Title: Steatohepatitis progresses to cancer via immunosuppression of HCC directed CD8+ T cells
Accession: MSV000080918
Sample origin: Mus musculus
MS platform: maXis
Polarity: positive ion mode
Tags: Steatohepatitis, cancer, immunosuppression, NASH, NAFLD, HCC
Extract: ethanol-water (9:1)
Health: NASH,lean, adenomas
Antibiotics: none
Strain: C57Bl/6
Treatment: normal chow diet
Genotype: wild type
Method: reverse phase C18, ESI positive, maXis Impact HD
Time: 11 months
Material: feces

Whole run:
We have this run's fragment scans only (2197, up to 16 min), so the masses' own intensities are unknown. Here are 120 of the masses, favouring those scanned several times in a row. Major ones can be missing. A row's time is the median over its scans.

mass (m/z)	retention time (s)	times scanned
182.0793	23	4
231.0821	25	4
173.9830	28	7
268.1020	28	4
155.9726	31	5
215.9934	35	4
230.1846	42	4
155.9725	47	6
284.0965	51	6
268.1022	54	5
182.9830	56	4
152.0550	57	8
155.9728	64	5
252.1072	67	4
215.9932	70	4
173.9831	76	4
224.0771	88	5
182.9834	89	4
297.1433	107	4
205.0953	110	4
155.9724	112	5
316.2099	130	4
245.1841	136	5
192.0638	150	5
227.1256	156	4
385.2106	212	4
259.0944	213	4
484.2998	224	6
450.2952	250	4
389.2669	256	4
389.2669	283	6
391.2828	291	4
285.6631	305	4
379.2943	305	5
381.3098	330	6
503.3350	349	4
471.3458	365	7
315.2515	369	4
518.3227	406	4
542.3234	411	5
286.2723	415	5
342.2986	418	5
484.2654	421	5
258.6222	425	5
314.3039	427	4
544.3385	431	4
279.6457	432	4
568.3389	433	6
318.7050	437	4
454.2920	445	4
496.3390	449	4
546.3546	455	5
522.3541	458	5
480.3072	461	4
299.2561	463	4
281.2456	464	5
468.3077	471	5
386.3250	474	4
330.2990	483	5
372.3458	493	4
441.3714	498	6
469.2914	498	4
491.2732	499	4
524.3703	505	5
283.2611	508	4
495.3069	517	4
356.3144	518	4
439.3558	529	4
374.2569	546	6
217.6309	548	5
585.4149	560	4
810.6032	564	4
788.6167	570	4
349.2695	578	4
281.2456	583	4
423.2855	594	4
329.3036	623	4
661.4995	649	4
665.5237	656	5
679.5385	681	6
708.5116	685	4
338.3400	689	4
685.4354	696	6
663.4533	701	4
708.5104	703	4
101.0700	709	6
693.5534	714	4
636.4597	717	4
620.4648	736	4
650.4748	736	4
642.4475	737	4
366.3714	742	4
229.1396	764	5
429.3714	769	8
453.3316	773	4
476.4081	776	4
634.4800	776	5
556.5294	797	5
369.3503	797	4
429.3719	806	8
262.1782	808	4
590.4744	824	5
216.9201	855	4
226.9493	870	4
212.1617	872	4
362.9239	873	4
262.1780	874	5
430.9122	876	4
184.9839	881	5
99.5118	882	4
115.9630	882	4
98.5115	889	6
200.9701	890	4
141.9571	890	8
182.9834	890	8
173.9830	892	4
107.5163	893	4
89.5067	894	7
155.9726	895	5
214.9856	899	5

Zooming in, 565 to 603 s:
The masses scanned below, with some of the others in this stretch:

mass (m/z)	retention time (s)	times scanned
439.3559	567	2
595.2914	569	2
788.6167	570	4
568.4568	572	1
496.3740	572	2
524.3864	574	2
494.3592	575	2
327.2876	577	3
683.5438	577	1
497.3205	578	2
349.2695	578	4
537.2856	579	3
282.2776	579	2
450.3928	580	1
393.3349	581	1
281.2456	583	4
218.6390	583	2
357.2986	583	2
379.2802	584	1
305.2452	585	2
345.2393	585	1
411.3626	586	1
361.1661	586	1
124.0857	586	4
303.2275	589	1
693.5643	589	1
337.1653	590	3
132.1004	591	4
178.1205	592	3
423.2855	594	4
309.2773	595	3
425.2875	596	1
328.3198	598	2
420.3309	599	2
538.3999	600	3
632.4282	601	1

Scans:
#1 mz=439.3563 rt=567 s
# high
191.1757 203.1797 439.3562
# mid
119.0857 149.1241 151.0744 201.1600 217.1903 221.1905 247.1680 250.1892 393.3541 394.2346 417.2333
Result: Composition C30H47O2+; not identified further.

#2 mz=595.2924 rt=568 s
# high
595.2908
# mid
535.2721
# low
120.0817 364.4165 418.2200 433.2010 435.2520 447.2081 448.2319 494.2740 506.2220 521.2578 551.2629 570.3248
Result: Ion formula probably C35H39N4O5+. This scan alone may not settle the call. (p = 0.74).
Peak assignments:
- 120.0817: C8H10N+
- 447.2081: C30H27N2O2+ (loss of C5H12N2O3)
- 494.2740: C33H36NO3+ (loss of C2H3N3O2)
- 506.2220: C35H28N3O+
- 521.2578: C32H33N4O3+ (loss of C3H6O2)
- 535.2721: C33H35N4O3+ (loss of C2H4O2)
- 551.2629: C33H35N4O4+ (loss of C2H4O)
- 595.2908: precursor

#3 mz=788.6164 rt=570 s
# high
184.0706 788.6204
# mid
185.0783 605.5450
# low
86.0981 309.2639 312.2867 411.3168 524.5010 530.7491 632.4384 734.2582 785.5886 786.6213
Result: Composition C44H87NO8P+; not identified further.

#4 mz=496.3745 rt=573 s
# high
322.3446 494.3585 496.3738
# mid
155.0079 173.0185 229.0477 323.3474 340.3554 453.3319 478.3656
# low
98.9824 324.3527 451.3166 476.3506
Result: Composition C25H55NO6P+; not identified further.

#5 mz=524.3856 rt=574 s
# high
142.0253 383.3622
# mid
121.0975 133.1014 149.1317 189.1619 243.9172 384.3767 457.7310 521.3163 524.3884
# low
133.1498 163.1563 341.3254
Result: Ion C30H55NO4P+, likely [M+H]+ of C30H54NO4P; structure open. (p = 0.85). Class: Steroids and steroid derivatives. This scan alone may not settle the call.
Ranked candidates for C30H54NO4P [M+H]+:
- CC(C)C(C)CCC(C)C1CCC2C3CC=C4CC(OP(=O)(O)OCCN)CCC4(C)C3CCC12C (in silico): 0.07
- CC(C)CCCCC(C)C1CCC2C3CC=C4CC(OP(=O)(O)OCCN)CCC4(C)C3CCC12C (in silico): 0.03
- none of these: 0.90
Peak assignments:
- 133.1014: C10H13+
- 142.0253: C2H9NO4P+
- 149.1317: C11H17+
- 189.1619: C14H21+
- 524.3884: precursor

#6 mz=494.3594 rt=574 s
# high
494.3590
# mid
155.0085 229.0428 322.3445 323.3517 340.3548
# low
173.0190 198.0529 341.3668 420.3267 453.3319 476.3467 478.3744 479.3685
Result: Ion C25H53NO6P+, likely [M+H]+ of C25H52NO6P; structure open. (p = 0.92). Class: Glycerophospholipids.
Peak assignments:
- 173.0190: C3H10O6P+
- 322.3445: C22H44N+ (loss of C3H9O6P)
- 340.3548: C22H46NO+ (loss of C3H7O5P)
- 420.3267: C22H47NO4P+ (loss of C3H6O2)
- 453.3319: C23H50O6P+ (loss of C2H3N)
- 476.3467: C25H51NO5P+ (loss of H2O)
- 494.3590: precursor

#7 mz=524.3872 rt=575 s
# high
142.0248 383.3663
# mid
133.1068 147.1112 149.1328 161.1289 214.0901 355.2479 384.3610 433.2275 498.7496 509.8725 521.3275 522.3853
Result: Ion formula probably C30H55NO4P+. (p = 0.59).
Peak assignments:
- 142.0248: C2H9NO4P+
- 149.1328: C11H17+
- 383.3663: C28H47+ (loss of C2H8NO4P)
- 384.3610: C27H46N+ (loss of C3H9O4P)

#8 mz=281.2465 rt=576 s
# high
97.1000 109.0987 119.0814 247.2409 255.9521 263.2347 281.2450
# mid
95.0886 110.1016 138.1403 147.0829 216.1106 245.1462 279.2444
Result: Ion formula probably C18H33O2+. Much of the strong signal is not assigned to this ion.

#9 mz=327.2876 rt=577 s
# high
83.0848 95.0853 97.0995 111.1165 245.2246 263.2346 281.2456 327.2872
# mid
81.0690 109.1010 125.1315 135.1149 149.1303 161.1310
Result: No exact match. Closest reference: FA 18:1 ethyl ester ([M+H]+ 311.2945), shifted by +15.9949 (+O). Likely C20H38O3, observed as [M+H]+. The link is tentative.
Peak assignments:
- 81.0690: C6H9+
- 83.0848: C6H11+
- 95.0853: C7H11+
- 97.0995: C7H13+
- 109.1010: C8H13+
- 111.1165: C8H15+
- 125.1315: C9H17+
- 263.2346: C18H31O+
- 281.2456: C18H33O2+ (loss of C2H6O)
- 327.2872: precursor

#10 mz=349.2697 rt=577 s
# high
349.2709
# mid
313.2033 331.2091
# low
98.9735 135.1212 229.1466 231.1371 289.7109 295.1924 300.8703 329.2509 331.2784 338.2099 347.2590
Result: Appears at about the same time as scan 9, and the two masses fit one molecule, C20H38O3, as [M+H]+ there and [M+Na]+ here. That would make the ion C20H38NaO3+.

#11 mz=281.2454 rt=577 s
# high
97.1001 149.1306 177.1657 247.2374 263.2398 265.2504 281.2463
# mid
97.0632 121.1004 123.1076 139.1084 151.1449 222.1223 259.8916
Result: Composition C18H33O2+; not identified further. This scan alone may not settle the call. Much of the strong signal is not assigned to this ion.

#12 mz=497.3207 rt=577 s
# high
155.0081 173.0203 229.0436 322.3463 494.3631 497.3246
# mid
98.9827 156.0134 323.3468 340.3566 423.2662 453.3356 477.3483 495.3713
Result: Composition C24H50O8P+; not identified further.

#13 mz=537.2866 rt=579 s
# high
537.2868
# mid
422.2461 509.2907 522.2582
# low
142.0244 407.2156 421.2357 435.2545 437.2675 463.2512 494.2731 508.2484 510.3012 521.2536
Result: Ion C33H37N4O3+, likely [M+H]+ of C33H36N4O3; structure open. (p = 0.77). Class: Tetrapyrroles and derivatives.
Peak assignments:
- 142.0244: C4H4N3O3+
- 407.2156: C28H27N2O+ (loss of C5H10N2O2)
- 435.2545: C29H31N4+ (loss of C4H6O3)
- 437.2675: C29H33N4+ (loss of C4H4O3)
- 463.2512: C30H31N4O+ (loss of C3H6O2)
- 509.2907: C32H37N4O2+ (loss of CO)
- 521.2536: C32H33N4O3+ (loss of CH4)
- 537.2868: precursor

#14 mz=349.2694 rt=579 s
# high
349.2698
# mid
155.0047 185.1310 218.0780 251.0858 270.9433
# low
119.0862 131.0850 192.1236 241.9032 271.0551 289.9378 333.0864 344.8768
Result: Appears at about the same time as scan 9, and together they fit one molecule, C20H38O3, as [M+H]+ there and [M+Na]+ here. The ion is then C20H38NaO3+.

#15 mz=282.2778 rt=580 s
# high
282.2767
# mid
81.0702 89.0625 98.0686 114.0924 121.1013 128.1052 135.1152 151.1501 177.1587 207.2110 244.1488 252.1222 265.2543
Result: Ion formula probably C18H36NO+.

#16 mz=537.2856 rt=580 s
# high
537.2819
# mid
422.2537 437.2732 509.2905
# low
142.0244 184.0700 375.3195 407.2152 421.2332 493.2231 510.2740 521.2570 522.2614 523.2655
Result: Mass differences fit HCN to 510.2740, CO to 509.2905.

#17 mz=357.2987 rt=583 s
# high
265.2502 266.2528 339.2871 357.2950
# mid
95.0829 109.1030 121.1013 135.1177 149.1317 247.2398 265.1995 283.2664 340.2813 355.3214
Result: Tentatively the lipid MG 18:1 (C21H40O4, [M+H]+). (p = 0.58).
Peak assignments:
- 121.1013: C9H13+
- 135.1177: C10H15+
- 149.1317: C11H17+
- 247.2398: C18H31+
- 265.2502: C18H33O+ (loss of C3H8O3)
- 339.2871: C21H39O3+ (loss of H2O)

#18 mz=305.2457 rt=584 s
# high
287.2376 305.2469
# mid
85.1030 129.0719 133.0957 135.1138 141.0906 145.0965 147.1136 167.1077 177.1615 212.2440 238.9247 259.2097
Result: Ion formula probably C20H33O2+.

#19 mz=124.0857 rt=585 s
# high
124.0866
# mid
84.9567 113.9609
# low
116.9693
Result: Ion formula probably C6H10N3+. This scan alone may not settle the call.

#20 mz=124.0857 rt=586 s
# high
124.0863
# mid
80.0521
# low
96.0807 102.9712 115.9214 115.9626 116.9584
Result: Composition C6H10N3+; not identified further. This scan alone may not settle the call.

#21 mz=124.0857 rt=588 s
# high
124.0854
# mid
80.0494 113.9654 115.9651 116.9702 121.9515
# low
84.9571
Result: Composition C6H10N3+; not identified further. This scan alone may not settle the call.

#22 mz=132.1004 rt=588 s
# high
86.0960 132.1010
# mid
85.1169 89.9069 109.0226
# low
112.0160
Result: Tentatively Leucine, CC(C)CC(N)C(=O)O or a related isomer (C6H13NO2, [M+H]+). (p = 0.52). Class: Carboxylic acids and derivatives. This scan alone may not settle the call.
Peak assignments:
- 86.0960: C5H12N+ (loss of CH2O2)
- 132.1010: precursor

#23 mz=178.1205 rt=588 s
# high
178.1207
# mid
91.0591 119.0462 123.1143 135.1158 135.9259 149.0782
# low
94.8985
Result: Ion formula probably C11H16NO+. This scan alone may not settle the call.

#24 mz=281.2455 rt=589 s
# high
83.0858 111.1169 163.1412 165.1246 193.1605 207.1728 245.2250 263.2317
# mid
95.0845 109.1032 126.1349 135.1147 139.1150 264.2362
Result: Ion formula probably C18H33O2+.

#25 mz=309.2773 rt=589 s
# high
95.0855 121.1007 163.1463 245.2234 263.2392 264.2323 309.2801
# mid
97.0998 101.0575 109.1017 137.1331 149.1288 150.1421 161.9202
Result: Likely the lipid FA 18:2 ethyl ester (C20H36O2, [M+H]+).

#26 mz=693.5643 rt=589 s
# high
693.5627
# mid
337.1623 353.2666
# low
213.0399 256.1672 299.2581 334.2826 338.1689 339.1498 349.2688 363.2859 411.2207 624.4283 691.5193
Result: Not annotated.

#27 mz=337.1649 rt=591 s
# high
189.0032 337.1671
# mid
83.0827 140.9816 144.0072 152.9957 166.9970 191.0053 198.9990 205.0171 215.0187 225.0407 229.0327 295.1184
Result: Mass differences fit C3H6 to 295.1184.

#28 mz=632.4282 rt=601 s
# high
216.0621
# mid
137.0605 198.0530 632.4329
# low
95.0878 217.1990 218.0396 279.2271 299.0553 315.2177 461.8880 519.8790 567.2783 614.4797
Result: Tentative formulas, best first: C33H63NO8P+, score 0.21.

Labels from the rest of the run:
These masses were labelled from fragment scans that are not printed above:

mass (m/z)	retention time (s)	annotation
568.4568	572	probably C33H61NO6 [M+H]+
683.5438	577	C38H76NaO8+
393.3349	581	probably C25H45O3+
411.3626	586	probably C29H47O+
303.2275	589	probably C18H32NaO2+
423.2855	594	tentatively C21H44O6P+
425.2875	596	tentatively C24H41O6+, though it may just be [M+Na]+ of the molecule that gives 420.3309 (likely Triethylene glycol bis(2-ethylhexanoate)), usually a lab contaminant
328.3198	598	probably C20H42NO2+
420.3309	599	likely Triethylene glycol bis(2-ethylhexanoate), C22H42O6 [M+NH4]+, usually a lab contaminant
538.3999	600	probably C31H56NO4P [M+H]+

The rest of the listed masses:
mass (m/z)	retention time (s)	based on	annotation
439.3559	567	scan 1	probably C30H47O2+
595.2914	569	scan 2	tentatively C35H39N4O5+
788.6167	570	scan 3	probably C44H87NO8P+
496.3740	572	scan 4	probably C25H55NO6P+
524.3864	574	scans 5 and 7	probably C30H54NO4P [M+H]+
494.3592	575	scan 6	probably C25H52NO6P [M+H]+
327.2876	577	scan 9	probably C20H38O3 [M+H]+
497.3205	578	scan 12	probably C24H50O8P+
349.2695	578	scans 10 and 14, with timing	probably [M+Na]+ of the molecule that gives 327.2876 (C20H38O3)
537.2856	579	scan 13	probably C33H36N4O3 [M+H]+
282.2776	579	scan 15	tentatively C18H36NO+
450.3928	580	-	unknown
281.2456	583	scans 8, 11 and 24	tentatively C18H33O2+ (the spectrum may be mixed)
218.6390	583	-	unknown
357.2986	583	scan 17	tentatively MG 18:1, C21H40O4 [M+H]+
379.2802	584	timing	probably [M+Na]+ of the molecule that gives 357.2986 (tentatively MG 18:1)
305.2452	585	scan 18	tentatively C20H33O2+
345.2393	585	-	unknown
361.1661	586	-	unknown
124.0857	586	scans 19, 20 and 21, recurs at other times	tentatively C6H10N3+ (perhaps background, or a peak's tail)
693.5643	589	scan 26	unknown
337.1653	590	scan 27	unknown
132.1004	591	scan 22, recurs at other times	tentatively Leucine or an isomer, C6H13NO2 [M+H]+ (perhaps background, or a peak's tail)
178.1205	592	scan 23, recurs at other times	tentatively C11H16NO+ (perhaps background, or a peak's tail)
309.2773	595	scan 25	likely FA 18:2 ethyl ester, C20H36O2 [M+H]+
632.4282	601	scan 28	unknown

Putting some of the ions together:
- At 577 s, 2 masses probably come from one molecule, C20H38O3: 327.2876 [M+H]+ and 349.2695 [M+Na]+.
- At 583 s, 2 masses probably come from one molecule, tentatively MG 18:1 (C21H40O4): 357.2986 [M+H]+ and 379.2802 [M+Na]+.